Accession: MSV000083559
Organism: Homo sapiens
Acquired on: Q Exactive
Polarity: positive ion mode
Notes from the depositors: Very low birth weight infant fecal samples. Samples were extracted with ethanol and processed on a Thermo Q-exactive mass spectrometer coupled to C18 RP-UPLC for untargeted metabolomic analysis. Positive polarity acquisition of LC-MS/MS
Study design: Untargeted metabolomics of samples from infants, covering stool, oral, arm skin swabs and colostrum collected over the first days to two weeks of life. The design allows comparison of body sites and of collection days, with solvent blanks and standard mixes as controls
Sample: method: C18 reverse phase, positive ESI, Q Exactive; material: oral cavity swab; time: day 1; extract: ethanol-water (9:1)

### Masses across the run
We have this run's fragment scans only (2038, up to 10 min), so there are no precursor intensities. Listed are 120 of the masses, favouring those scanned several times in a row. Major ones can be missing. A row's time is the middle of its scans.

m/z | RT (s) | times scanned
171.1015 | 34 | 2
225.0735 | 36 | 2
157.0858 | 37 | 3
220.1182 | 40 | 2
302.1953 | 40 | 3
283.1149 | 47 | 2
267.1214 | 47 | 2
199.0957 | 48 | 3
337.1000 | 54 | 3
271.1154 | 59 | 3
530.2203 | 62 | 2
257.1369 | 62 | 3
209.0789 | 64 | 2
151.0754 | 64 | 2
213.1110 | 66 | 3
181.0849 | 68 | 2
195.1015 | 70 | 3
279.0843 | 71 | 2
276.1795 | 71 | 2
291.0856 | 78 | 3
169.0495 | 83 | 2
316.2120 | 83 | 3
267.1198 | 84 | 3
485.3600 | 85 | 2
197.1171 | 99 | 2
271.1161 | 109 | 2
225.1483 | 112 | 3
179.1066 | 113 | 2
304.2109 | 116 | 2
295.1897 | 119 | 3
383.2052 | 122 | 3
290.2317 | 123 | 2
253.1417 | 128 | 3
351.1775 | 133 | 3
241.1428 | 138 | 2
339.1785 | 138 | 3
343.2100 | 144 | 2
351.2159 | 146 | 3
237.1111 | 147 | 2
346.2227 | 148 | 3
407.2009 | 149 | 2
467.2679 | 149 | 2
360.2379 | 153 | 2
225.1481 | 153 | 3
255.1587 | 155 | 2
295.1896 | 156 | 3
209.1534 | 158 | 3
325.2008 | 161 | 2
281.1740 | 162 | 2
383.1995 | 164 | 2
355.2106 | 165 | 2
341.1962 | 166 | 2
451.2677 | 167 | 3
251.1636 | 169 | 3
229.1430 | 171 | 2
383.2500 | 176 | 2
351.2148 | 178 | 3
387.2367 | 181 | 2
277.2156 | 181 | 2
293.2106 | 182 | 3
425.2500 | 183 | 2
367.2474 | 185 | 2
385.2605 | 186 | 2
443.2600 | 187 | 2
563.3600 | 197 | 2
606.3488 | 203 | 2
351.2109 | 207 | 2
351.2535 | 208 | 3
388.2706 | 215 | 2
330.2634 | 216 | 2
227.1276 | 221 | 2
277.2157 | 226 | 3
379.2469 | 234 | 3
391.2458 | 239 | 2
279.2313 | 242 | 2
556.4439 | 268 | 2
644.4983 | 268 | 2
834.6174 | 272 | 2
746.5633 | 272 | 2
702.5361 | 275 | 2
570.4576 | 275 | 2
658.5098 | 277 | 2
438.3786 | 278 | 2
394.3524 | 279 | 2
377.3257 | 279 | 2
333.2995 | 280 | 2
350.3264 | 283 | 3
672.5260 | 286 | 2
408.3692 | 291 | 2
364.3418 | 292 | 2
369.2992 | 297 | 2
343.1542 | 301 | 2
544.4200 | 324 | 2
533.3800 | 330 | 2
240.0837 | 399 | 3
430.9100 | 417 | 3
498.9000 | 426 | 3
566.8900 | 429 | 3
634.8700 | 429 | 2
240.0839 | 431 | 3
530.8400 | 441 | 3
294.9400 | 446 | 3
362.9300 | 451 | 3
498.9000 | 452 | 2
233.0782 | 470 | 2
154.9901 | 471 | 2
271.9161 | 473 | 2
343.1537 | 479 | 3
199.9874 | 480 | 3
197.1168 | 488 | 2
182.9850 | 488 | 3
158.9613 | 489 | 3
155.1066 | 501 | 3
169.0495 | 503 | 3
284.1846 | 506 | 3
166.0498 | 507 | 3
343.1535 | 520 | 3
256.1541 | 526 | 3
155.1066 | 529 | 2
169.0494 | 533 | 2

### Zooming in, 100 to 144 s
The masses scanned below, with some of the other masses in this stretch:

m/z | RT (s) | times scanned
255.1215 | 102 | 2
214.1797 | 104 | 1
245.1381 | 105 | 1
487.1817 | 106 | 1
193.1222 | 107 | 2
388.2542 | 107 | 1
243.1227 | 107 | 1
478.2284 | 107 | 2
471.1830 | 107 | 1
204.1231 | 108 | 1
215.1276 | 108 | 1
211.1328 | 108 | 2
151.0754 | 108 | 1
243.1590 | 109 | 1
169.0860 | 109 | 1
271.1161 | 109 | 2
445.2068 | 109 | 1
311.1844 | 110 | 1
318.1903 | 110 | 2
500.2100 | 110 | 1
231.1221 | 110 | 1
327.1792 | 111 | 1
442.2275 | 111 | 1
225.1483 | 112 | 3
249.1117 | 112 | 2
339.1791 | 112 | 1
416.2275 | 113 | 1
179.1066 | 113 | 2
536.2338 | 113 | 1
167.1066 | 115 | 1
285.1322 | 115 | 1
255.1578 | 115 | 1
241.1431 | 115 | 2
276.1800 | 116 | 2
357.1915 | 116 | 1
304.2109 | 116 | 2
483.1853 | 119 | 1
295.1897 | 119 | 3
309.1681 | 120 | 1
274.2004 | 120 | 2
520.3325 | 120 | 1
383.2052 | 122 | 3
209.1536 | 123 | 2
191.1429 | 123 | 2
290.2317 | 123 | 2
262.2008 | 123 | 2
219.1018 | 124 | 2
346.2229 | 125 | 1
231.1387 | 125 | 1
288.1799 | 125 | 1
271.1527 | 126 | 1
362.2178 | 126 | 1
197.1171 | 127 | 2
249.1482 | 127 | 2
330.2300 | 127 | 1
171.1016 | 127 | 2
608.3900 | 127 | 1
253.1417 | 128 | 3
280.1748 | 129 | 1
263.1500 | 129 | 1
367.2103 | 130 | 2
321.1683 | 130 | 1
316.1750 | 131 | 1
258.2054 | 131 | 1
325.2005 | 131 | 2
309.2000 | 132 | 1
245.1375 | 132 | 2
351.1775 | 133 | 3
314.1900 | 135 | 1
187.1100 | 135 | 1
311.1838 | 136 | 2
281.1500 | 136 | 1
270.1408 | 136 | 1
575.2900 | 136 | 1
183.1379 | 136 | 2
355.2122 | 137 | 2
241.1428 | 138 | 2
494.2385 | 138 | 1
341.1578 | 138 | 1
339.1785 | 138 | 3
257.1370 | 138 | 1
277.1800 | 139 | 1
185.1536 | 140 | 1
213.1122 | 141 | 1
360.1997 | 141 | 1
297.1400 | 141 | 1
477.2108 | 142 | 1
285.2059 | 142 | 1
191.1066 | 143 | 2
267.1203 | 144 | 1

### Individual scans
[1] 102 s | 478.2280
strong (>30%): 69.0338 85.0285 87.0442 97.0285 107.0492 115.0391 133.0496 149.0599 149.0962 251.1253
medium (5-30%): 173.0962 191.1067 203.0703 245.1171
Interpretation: [M+NH4]+ of C21H32O11; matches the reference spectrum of CC(CCc1ccc(O)cc1)OC1OC(COC2OCC(O)(CO)C2O)C(O)C(O)C1O. Isomers are not excluded. Compound class: Lipids and lipid-like molecules > Fatty Acyls.
Peaks:
  245.1171 C15H17O3+
  203.0703 C12H11O3+
  191.1067 C12H15O2+
  173.0962 C12H13O+
  149.0599 C9H9O2+
  133.0496 C5H9O4+
  115.0391 C5H7O3+
  107.0492 C7H7O+
  97.0285 C5H5O2+
  87.0442 C4H7O2+
  85.0285 C4H5O2+
  69.0338 C4H5O+

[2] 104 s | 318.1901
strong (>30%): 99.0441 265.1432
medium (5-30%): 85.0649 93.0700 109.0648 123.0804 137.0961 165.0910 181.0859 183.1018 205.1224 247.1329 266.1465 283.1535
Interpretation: Likely formula C15H24O6 ([M+NH4]+, ion C15H28NO6+). (p = 0.97).
Peaks:
  283.1535 C15H23O5+ (H2O + NH3 lost)
  265.1432 C15H21O4+ (2 H2O + NH3 lost)
  247.1329 C15H19O3+
  205.1224 C13H17O2+
  183.1018 C10H15O3+
  165.0910 C10H13O2+
  137.0961 C9H13O+
  109.0648 C7H9O+
  99.0441 C5H7O2+
  93.0700 C7H9+
  85.0649 C5H9O+

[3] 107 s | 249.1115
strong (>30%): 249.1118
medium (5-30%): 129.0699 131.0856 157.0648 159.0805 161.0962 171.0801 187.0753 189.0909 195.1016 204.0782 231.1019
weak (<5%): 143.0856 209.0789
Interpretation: The ion is C14H17O4+. (p = 1.00).
Peaks:
  249.1118 precursor
  231.1019 C14H15O3+ (H2O lost)
  204.0782 C12H12O3+•
  195.1016 C11H15O3+ (C3H2O lost)
  189.0909 C12H13O2+ (C2H4O2 lost)
  187.0753 C12H11O2+ (C2H6O2 lost)
  171.0801 C12H11O+ (C2H6O3 lost)
  161.0962 C11H13O+ (C3H4O3 lost)
  159.0805 C11H11O+ (C3H6O3 lost)
  157.0648 C11H9O+ (C3H8O3 lost)
  143.0856 C11H11+
  131.0856 C10H11+
  129.0699 C10H9+

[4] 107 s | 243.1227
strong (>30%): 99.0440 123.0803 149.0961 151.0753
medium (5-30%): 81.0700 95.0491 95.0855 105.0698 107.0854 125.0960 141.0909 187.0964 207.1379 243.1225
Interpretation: The ion is C12H19O5+. (p = 0.99).
Peaks:
  243.1225 precursor
  187.0964 C9H15O4+ (C3H4O lost)
  151.0753 C9H11O2+ (C3H8O3 lost)
  141.0909 C8H13O2+
  107.0854 C8H11+
  105.0698 C8H9+
  99.0440 C5H7O2+
  95.0855 C7H11+
  95.0491 C6H7O+
  81.0700 C6H9+

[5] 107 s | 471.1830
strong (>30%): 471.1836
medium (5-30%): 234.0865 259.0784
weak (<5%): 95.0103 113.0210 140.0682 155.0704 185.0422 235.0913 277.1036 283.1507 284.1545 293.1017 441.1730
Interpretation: Likely formula C20H32O11 ([M+Na]+, ion C20H32NaO11+). (p = 0.95).
Candidates for C20H32O11 [M+Na]+, with the chance of each:
  COc1cc(CCCO)cc(OC)c1OC(CO)COC1OC(CO)C(O)C(O)C1O (in silico): 0.19
  COc1cc(OC(CO)COC2OC(CO)C(O)C(O)C2O)c(OC)cc1CCCO: 0.13
  none of these: 0.68
Peaks:
  471.1836 precursor
  441.1730 C19H30NaO10+ (CH2O lost)
  283.1507 C13H24NaO5+
  277.1036 C13H18NaO5+
  259.0784 C9H16NaO7+
  234.0865 C11H15NaO4+•
  185.0422 C6H10NaO5+
  155.0704 C8H11O3+
  113.0210 C3H6NaO3+
  95.0103 C3H4NaO2+

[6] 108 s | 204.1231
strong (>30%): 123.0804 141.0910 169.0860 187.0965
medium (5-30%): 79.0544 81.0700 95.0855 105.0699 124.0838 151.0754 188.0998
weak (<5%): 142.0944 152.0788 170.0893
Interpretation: The ion is C9H18NO4+. (p = 1.00).
Peaks:
  187.0965 C9H15O4+ (NH3 lost)
  169.0860 C9H13O3+ (H2O + NH3 lost)
  151.0754 C9H11O2+ (2 H2O + NH3 lost)
  141.0910 C8H13O2+ (CH5NO2 lost)
  105.0699 C8H9+
  95.0855 C7H11+
  81.0700 C6H9+
  79.0544 C6H7+

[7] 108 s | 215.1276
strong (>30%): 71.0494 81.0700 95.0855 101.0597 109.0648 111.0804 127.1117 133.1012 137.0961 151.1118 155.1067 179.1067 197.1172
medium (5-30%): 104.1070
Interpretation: The ion is C11H19O4+. (p = 1.00).
Peaks:
  197.1172 C11H17O3+ (H2O lost)
  179.1067 C11H15O2+ (2 H2O lost)
  155.1067 C9H15O2+ (C2H4O2 lost)
  151.1118 C10H15O+ (CH2O2 + H2O lost)
  137.0961 C9H13O+ (C2H6O3 lost)
  127.1117 C8H15O+ (C3H4O3 lost)
  111.0804 C7H11O+
  109.0648 C7H9O+
  101.0597 C5H9O2+
  95.0855 C7H11+
  81.0700 C6H9+
  71.0494 C4H7O+

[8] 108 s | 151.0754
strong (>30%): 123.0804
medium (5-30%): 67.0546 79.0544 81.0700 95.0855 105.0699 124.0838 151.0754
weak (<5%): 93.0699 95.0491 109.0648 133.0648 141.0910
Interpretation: The ion is C9H11O2+. (p = 1.00).
Peaks:
  151.0754 precursor
  109.0648 C7H9O+ (C2H2O lost)
  105.0699 C8H9+ (CH2O2 lost)
  95.0855 C7H11+ (C2O2 lost)
  93.0699 C7H9+ (C2H2O2 lost)
  81.0700 C6H9+ (C3H2O2 lost)
  79.0544 C6H7+ (C3H4O2 lost)
  67.0546 C5H7+ (C4H4O2 lost)

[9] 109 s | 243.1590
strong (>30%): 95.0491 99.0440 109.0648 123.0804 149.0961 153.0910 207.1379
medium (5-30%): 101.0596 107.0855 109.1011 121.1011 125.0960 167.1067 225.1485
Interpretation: The ion is C13H23O4+. (p = 1.00).
Peaks:
  225.1485 C13H21O3+ (H2O lost)
  207.1379 C13H19O2+ (2 H2O lost)
  167.1067 C10H15O2+ (C3H8O2 lost)
  153.0910 C9H13O2+ (C4H10O2 lost)
  109.1011 C8H13+
  109.0648 C7H9O+
  107.0855 C8H11+
  101.0596 C5H9O2+
  99.0440 C5H7O2+
  95.0491 C6H7O+

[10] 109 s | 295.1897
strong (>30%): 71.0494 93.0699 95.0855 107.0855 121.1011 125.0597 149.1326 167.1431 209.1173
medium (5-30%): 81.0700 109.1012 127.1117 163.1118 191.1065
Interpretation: Likely formula C17H26O4 ([M+H]+, ion C17H27O4+). (p = 0.74).
Peaks:
  209.1173 C12H17O3+ (C5H10O lost)
  191.1065 C12H15O2+
  167.1431 C11H19O+
  163.1118 C11H15O+
  149.1326 C11H17+
  127.1117 C8H15O+
  125.0597 C7H9O2+
  109.1012 C8H13+
  107.0855 C8H11+
  95.0855 C7H11+
  93.0699 C7H9+
  81.0700 C6H9+
  71.0494 C4H7O+

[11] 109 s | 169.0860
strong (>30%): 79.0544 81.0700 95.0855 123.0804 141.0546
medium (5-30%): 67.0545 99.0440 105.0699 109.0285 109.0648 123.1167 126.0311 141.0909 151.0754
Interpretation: Level 3: related to the [M+H]+ ion of Terrein, CCCC1CC(=O)C(=O)C1=O, with +CH2 (+14.0157 Da). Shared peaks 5, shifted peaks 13. Ion C9H13O3+, neutral C9H12O3. Treat the relationship as a lead only.
Peaks:
  151.0754 C9H11O2+ (H2O lost)
  141.0909 C8H13O2+ (CO lost)
  109.0648 C7H9O+ (C2H4O2 lost)
  109.0285 C6H5O2+ (C3H8O lost)
  105.0699 C8H9+ (CH2O2 + H2O lost)
  99.0440 C5H7O2+ (C4H6O lost)
  95.0855 C7H11+ (C2H2O3 lost)
  81.0700 C6H9+ (C3H4O3 lost)
  79.0544 C6H7+ (C3H6O3 lost)
  67.0545 C5H7+

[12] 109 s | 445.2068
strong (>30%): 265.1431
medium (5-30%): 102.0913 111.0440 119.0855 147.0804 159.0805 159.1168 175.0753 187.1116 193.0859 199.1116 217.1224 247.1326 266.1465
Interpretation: C21H32O10, [M+H]+, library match (level 2). SMILES CC(C=CC1(O)C2(C)COC1(C)CC(OC1OC(CO)C(O)C(O)C1O)C2)=CC(=O)O A positional isomer or stereoisomer could give the same spectrum.
Peaks:
  265.1431 C15H21O4+
  247.1326 C15H19O3+
  217.1224 C14H17O2+
  199.1116 C14H15O+
  193.0859 C11H13O3+
  187.1116 C13H15O+
  175.0753 C11H11O2+
  159.1168 C12H15+
  159.0805 C11H11O+
  147.0804 C10H11O+
  119.0855 C9H11+
  111.0440 C6H7O2+

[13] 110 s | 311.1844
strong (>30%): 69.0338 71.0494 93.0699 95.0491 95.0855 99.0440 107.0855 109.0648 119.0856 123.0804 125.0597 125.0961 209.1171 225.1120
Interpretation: Ion formula probably C15H28NaO5+. This ion alone may not settle the call. (p = 0.66).
Peaks:
  209.1171 C12H17O3+
  125.0597 C7H9O2+
  119.0856 C9H11+
  109.0648 C7H9O+
  107.0855 C8H11+
  99.0440 C5H7O2+
  95.0855 C7H11+
  95.0491 C6H7O+
  93.0699 C7H9+
  71.0494 C4H7O+
  69.0338 C4H5O+

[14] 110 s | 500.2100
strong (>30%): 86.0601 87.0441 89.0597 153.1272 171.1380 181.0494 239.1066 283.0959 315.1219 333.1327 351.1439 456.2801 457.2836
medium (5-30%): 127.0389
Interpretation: The ion is C23H34NO11+. (p = 0.97).
Peaks:
  351.1439 C18H23O7+
  333.1327 C18H21O6+
  239.1066 C16H15O2+
  181.0494 C9H9O4+
  171.1380 C10H19O2+
  153.1272 C10H17O+
  127.0389 C6H7O3+
  89.0597 C4H9O2+
  87.0441 C4H7O2+

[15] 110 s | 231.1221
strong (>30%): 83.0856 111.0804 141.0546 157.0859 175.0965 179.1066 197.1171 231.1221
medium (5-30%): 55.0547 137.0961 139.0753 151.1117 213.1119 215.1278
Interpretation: Likely formula C11H18O5 ([M+H]+, ion C11H19O5+). (p = 0.79).
Candidates for C11H18O5 [M+H]+, with the chance of each:
  8-(oxiran-2-ylmethoxy)-8-oxooctanoic acid, O=C(O)CCCCCCC(=O)OCC1CO1: 0.12
  none of these: 0.88
Peaks:
  231.1221 precursor
  213.1119 C11H17O4+ (H2O lost)
  175.0965 C8H15O4+ (C3H4O lost)
  157.0859 C8H13O3+ (C3H6O2 lost)
  151.1117 C10H15O+ (CH4O4 lost)
  141.0546 C7H9O3+ (C4H10O2 lost)
  139.0753 C8H11O2+ (C3H8O3 lost)
  137.0961 C9H13O+ (C2H6O4 lost)
  111.0804 C7H11O+
  83.0856 C6H11+
  55.0547 C4H7+

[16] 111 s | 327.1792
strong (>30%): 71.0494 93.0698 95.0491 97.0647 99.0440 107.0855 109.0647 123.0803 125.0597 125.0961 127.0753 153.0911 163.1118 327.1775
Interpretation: Ranked ion formulas (unconfirmed): C17H27O6+ 0.89. Under C17H27O6+: peaks explained: 163.1118 C11H15O+, 153.0911 C9H13O2+, 127.0753 C7H11O2+, 125.0597 C7H9O2+, 109.0647 C7H9O+, 107.0855 C8H11+, 99.0440 C5H7O2+, 97.0647 C6H9O+, 95.0491 C6H7O+, 93.0698 C7H9+, 71.0494 C4H7O+. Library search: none. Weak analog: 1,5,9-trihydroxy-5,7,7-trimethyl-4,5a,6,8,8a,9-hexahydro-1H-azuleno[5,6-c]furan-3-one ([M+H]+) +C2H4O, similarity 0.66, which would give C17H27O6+.

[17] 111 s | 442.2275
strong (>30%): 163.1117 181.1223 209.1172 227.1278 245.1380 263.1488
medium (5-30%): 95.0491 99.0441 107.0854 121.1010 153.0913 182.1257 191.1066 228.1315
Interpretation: Likely formula C18H32O11 ([M+NH4]+, ion C18H36NO11+). (p = 0.98).
Peaks:
  263.1488 C12H23O6+
  245.1380 C12H21O5+
  227.1278 C12H19O4+
  209.1172 C12H17O3+
  191.1066 C12H15O2+
  181.1223 C11H17O2+
  163.1117 C11H15O+
  153.0913 C9H13O2+
  107.0854 C8H11+
  99.0441 C5H7O2+
  95.0491 C6H7O+

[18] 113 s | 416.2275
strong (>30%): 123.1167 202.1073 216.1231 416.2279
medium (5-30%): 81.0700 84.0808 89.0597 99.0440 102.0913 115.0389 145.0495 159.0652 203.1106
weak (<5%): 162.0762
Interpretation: Likely formula C20H33NO8 ([M+H]+, ion C20H34NO8+). (p = 0.96).
Peaks:
  416.2279 precursor
  216.1231 C10H18NO4+
  202.1073 C9H16NO4+
  162.0762 C6H12NO4+
  159.0652 C7H11O4+
  145.0495 C6H9O4+
  123.1167 C9H15+
  115.0389 C5H7O3+
  102.0913 C5H12NO+
  99.0440 C5H7O2+
  89.0597 C4H9O2+
  84.0808 C5H10N+
  81.0700 C6H9+

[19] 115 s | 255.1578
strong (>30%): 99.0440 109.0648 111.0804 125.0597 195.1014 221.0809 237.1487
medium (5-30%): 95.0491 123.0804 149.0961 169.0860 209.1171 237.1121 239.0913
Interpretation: Likely formula C14H22O4 ([M+H]+, ion C14H23O4+). (p = 0.73).
Peaks:
  237.1487 C14H21O3+ (H2O lost)
  209.1171 C12H17O3+ (C2H6O lost)
  195.1014 C11H15O3+ (C3H8O lost)
  169.0860 C9H13O3+ (C5H10O lost)
  125.0597 C7H9O2+
  111.0804 C7H11O+
  109.0648 C7H9O+
  99.0440 C5H7O2+
  95.0491 C6H7O+

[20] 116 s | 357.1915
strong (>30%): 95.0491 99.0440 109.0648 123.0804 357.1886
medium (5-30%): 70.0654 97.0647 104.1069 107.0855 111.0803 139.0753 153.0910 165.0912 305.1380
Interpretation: Low-mass fragments fit 107.0855 C8H11+, 104.1069 C5H14NO+, 70.0654 C4H8N+. Often a marker: 104.1069 (choline), 70.0654 (proline immonium); isomers are possible. Ranked ion formulas (unconfirmed): C19H25N4O3+ 0.45. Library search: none.

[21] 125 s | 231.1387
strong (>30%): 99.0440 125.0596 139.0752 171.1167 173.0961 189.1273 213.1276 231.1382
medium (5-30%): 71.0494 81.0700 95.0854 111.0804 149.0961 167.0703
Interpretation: The ion is C15H19O2+. (p = 1.00).
Peaks:
  231.1382 precursor
  213.1276 C15H17O+ (H2O lost)
  189.1273 C13H17O+ (C2H2O lost)
  173.0961 C12H13O+ (C3H6O lost)
  171.1167 C13H15+ (C2H4O2 lost)
  139.0752 C8H11O2+ (C7H8 lost)
  125.0596 C7H9O2+
  111.0804 C7H11O+
  99.0440 C5H7O2+
  95.0854 C7H11+
  81.0700 C6H9+
  71.0494 C4H7O+

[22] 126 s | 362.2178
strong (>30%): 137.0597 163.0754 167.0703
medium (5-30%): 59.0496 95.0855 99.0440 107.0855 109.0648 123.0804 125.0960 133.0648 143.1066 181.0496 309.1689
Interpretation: Likely formula C17H28O7 ([M+NH4]+, ion C17H32NO7+). (p = 0.96).
Candidates for C17H28O7 [M+NH4]+, with the chance of each:
  Monic acid A, CC(=CC(=O)O)CC1OCC(CC2OC2C(C)C(C)O)C(O)C1O: 0.26
  CC(=CC(=O)O)CC1(CC2OC2C(C)C(C)O)OCCC(O)C1O: 0.04
  none of these: 0.70
Peaks:
  309.1689 C17H25O5+ (2 H2O + NH3 lost)
  181.0496 C9H9O4+
  167.0703 C9H11O3+
  163.0754 C10H11O2+
  143.1066 C8H15O2+
  137.0597 C8H9O2+
  133.0648 C9H9O+
  109.0648 C7H9O+
  107.0855 C8H11+
  99.0440 C5H7O2+
  95.0855 C7H11+
  59.0496 C3H7O+

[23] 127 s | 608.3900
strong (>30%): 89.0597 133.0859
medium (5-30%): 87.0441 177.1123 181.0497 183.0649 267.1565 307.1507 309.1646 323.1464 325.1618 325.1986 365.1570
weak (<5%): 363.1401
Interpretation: Low-mass fragments fit 89.0597 C4H9O2+, 87.0441 C4H7O2+. Often a marker: 89.0597 (polyethylene glycol unit); isomers are possible. Ranked ion formulas (unconfirmed): C32H54N3O8+ 0.10. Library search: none.

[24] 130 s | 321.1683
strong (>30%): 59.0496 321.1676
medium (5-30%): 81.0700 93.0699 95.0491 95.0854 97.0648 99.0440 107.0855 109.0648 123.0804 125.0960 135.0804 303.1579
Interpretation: Ion formula probably C18H25O5+. May be an in-source fragment. (p = 0.74).
Peaks:
  321.1676 precursor
  303.1579 C18H23O4+ (H2O lost)
  109.0648 C7H9O+
  107.0855 C8H11+
  99.0440 C5H7O2+
  97.0648 C6H9O+
  95.0854 C7H11+
  95.0491 C6H7O+
  93.0699 C7H9+
  81.0700 C6H9+
  59.0496 C3H7O+

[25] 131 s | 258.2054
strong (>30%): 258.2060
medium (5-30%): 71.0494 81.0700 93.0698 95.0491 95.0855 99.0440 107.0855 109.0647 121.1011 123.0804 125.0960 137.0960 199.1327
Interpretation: The ion is C14H28NO3+. (p = 0.96).
Peaks:
  258.2060 precursor
  199.1327 C11H19O3+ (C3H9N lost)
  137.0960 C9H13O+
  109.0647 C7H9O+
  107.0855 C8H11+
  99.0440 C5H7O2+
  95.0855 C7H11+
  95.0491 C6H7O+
  93.0698 C7H9+
  81.0700 C6H9+
  71.0494 C4H7O+

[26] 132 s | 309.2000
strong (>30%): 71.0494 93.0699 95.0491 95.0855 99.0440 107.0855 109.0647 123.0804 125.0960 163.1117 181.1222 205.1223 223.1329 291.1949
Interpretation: Low-mass fragments fit 107.0855 C8H11+, 95.0855 C7H11+, 93.0699 C7H9+, 71.0494 C4H7O+. No formula scored well. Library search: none.

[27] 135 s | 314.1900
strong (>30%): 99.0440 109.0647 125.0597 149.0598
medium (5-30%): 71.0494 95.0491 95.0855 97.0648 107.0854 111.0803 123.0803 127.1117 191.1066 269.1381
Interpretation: Low-mass fragments fit 107.0854 C8H11+, 95.0855 C7H11+, 71.0494 C4H7O+. Ranked ion formulas (unconfirmed): C15H28N3O2S+ 0.17. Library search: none.

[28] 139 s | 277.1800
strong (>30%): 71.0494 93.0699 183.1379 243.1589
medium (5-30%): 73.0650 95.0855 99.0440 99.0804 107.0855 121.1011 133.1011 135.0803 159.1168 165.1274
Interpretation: The ion is C17H25O3+. (p = 1.00).
Peaks:
  183.1379 C11H19O2+ (C6H6O lost)
  165.1274 C11H17O+
  159.1168 C12H15+
  107.0855 C8H11+
  99.0804 C6H11O+
  99.0440 C5H7O2+
  95.0855 C7H11+
  93.0699 C7H9+
  73.0650 C4H9O+
  71.0494 C4H7O+

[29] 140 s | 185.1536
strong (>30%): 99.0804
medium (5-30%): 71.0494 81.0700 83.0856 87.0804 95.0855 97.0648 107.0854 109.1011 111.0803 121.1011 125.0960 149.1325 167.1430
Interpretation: Likely formula C11H20O2 ([M+H]+, ion C11H21O2+). (p = 0.93).
Peaks:
  167.1430 C11H19O+ (H2O lost)
  149.1325 C11H17+ (2 H2O lost)
  111.0803 C7H11O+ (C4H10O lost)
  109.1011 C8H13+ (C3H8O2 lost)
  107.0854 C8H11+
  99.0804 C6H11O+ (C5H10O lost)
  97.0648 C6H9O+ (C5H12O lost)
  95.0855 C7H11+ (C4H10O2 lost)
  87.0804 C5H11O+ (C6H10O lost)
  83.0856 C6H11+
  81.0700 C6H9+
  71.0494 C4H7O+

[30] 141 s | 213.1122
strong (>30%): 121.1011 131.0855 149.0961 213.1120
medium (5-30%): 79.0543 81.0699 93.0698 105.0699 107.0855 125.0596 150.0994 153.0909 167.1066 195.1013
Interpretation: Likely formula C11H16O4 ([M+H]+, ion C11H17O4+). (p = 0.83).
Peaks:
  213.1120 precursor
  195.1013 C11H15O3+ (H2O lost)
  167.1066 C10H15O2+ (CH2O2 lost)
  153.0909 C9H13O2+ (C2H4O2 lost)
  131.0855 C10H11+
  125.0596 C7H9O2+ (C4H8O2 lost)
  107.0855 C8H11+
  105.0699 C8H9+
  93.0698 C7H9+
  81.0699 C6H9+
  79.0543 C6H7+

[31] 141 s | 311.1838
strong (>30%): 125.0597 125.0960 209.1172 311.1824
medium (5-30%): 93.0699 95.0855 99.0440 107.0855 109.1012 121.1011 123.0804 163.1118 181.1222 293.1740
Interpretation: Ion formula probably C17H27O5+. May be an in-source fragment. (p = 0.61).
Peaks:
  311.1824 precursor
  293.1740 C17H25O4+ (H2O lost)
  209.1172 C12H17O3+
  181.1222 C11H17O2+
  163.1118 C11H15O+
  125.0597 C7H9O2+
  109.1012 C8H13+
  107.0855 C8H11+
  99.0440 C5H7O2+
  95.0855 C7H11+
  93.0699 C7H9+

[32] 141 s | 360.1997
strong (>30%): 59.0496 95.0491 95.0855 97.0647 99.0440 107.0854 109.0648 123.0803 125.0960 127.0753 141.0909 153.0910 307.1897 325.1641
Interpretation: Neutral losses: H2O + NH3 to 325.1641. Low-mass fragments fit 107.0854 C8H11+, 95.0855 C7H11+, 59.0496 C3H7O+. Ranked ion formulas (unconfirmed): C17H30NO7+ 0.27. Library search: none.

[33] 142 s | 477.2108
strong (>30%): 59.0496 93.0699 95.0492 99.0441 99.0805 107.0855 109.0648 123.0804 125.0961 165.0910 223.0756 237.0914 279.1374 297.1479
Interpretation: Ion formula probably C25H33O9+. (p = 0.58).
Peaks:
  297.1479 C19H21O3+
  279.1374 C19H19O2+
  237.0914 C16H13O2+
  223.0756 C15H11O2+
  165.0910 C10H13O2+
  109.0648 C7H9O+
  107.0855 C8H11+
  99.0805 C6H11O+
  99.0441 C5H7O2+
  95.0492 C6H7O+
  93.0699 C7H9+
  59.0496 C3H7O+

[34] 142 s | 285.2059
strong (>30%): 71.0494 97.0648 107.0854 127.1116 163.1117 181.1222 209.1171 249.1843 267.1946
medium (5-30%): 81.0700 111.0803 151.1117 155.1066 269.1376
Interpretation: The ion is C16H29O4+. (p = 0.93).
Peaks:
  267.1946 C16H27O3+ (H2O lost)
  249.1843 C16H25O2+ (2 H2O lost)
  181.1222 C11H17O2+
  155.1066 C9H15O2+
  151.1117 C10H15O+
  127.1116 C8H15O+
  111.0803 C7H11O+
  107.0854 C8H11+
  97.0648 C6H9O+
  81.0700 C6H9+
  71.0494 C4H7O+

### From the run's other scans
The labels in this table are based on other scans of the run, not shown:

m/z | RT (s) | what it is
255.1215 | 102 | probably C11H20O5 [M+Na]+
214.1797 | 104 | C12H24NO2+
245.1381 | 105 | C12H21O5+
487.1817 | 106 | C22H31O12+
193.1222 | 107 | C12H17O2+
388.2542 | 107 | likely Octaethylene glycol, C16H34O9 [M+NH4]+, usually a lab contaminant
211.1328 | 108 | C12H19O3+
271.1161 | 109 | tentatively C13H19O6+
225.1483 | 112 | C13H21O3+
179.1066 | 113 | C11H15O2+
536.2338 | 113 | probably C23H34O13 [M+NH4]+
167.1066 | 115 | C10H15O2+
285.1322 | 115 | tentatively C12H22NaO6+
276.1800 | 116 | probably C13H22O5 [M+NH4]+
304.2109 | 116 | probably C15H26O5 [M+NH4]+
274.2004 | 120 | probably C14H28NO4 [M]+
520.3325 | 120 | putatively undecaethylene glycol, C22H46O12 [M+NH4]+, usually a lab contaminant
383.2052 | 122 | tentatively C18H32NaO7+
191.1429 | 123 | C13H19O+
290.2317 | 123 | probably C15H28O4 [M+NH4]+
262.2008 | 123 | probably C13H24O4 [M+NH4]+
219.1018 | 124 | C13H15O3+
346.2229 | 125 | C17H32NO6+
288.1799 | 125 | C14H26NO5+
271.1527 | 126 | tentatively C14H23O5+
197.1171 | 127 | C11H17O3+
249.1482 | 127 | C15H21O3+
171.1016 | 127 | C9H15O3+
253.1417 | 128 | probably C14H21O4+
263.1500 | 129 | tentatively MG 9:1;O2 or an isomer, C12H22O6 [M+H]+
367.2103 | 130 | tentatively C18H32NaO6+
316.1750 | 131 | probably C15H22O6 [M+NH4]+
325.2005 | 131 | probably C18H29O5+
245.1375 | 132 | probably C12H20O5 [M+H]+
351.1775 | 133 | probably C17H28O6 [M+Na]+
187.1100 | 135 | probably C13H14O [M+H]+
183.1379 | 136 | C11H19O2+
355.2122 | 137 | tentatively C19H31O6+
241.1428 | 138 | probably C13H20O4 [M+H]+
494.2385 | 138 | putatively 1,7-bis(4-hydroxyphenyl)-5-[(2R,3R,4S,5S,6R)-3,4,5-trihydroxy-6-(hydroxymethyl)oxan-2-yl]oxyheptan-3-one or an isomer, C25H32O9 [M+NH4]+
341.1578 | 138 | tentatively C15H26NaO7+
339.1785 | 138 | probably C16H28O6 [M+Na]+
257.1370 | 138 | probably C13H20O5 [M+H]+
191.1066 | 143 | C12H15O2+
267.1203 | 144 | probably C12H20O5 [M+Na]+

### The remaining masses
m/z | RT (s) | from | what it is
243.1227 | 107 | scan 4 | C12H19O5+
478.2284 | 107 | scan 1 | putatively CC(CCc1ccc(O)cc1)OC1OC(COC2OCC(O)(CO)C2O)C(O)C(O)C1O or an isomer, C21H32O11 [M+NH4]+
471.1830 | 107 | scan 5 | probably C20H32O11 [M+Na]+
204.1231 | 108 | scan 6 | C9H18NO4+
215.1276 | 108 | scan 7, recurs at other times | C11H19O4+ (perhaps background, or a peak's tail)
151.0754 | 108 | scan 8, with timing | probably [M+H-H2O]+ of the molecule that gives 169.0860 (C9H12O3)
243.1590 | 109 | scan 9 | C13H23O4+
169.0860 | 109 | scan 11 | probably C9H12O3 [M+H]+
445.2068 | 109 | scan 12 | putatively CC(C=CC1(O)C2(C)COC1(C)CC(OC1OC(CO)C(O)C(O)C1O)C2)=CC(=O)O or an isomer, C21H32O10 [M+H]+
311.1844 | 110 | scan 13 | tentatively C15H28NaO5+
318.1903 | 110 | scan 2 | probably C15H24O6 [M+NH4]+
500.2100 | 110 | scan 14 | C23H34NO11+
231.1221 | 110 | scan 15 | probably C11H18O5 [M+H]+
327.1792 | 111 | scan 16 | unknown
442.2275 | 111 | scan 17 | probably C18H32O11 [M+NH4]+
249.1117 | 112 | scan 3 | C14H17O4+
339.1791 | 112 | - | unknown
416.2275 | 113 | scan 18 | probably C20H33NO8 [M+H]+
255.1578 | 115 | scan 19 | probably C14H22O4 [M+H]+
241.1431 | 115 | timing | probably [M+H-H2O]+ of the molecule that gives 276.1800 (C13H22O5)
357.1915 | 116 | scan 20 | unknown
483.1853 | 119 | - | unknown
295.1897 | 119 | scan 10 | probably C17H26O4 [M+H]+
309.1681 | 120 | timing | probably [M+Na]+ of the molecule that gives 304.2109 (C15H26O5)
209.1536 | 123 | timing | probably [M+H-2H2O]+ of the molecule that gives 262.2008 (C13H24O4)
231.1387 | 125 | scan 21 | C15H19O2+
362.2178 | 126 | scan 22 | probably C17H28O7 [M+NH4]+
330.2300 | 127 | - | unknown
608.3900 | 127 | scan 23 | unknown
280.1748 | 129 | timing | probably [M+NH4]+ of the molecule that gives 263.1500 (tentatively MG 9:1;O2 or an isomer)
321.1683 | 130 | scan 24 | tentatively C18H25O5+
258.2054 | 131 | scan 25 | C14H28NO3+
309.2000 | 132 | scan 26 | unknown
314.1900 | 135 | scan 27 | unknown
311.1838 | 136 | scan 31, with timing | probably [M+H-H2O]+ of the molecule that gives 351.1775 (C17H28O6)
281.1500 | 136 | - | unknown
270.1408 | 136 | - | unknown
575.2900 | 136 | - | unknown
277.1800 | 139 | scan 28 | C17H25O3+
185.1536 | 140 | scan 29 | probably C11H20O2 [M+H]+
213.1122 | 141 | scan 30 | probably C11H16O4 [M+H]+
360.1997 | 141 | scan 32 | unknown
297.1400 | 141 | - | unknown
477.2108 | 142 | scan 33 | tentatively C25H33O9+
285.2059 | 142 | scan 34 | C16H29O4+

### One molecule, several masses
- At 109 s, 2 masses probably come from one molecule, C9H12O3: 169.0860 [M+H]+ and 151.0754 [M+H-H2O]+.
- At 116 s, 2 masses probably come from one molecule, C13H22O5: 276.1800 [M+NH4]+ and 241.1431 [M+H-H2O]+.
- At 116 s, 2 masses probably come from one molecule, C15H26O5: 304.2109 [M+NH4]+ and 309.1681 [M+Na]+.
- At 123 s, 2 masses probably come from one molecule, C13H24O4: 262.2008 [M+NH4]+ and 209.1536 [M+H-2H2O]+.
- At 129 s, 2 masses probably come from one molecule, tentatively MG 9:1;O2 or an isomer (C12H22O6): 263.1500 [M+H]+ and 280.1748 [M+NH4]+.
- At 133 s, 2 masses probably come from one molecule, C17H28O6: 351.1775 [M+Na]+ and 311.1838 [M+H-H2O]+.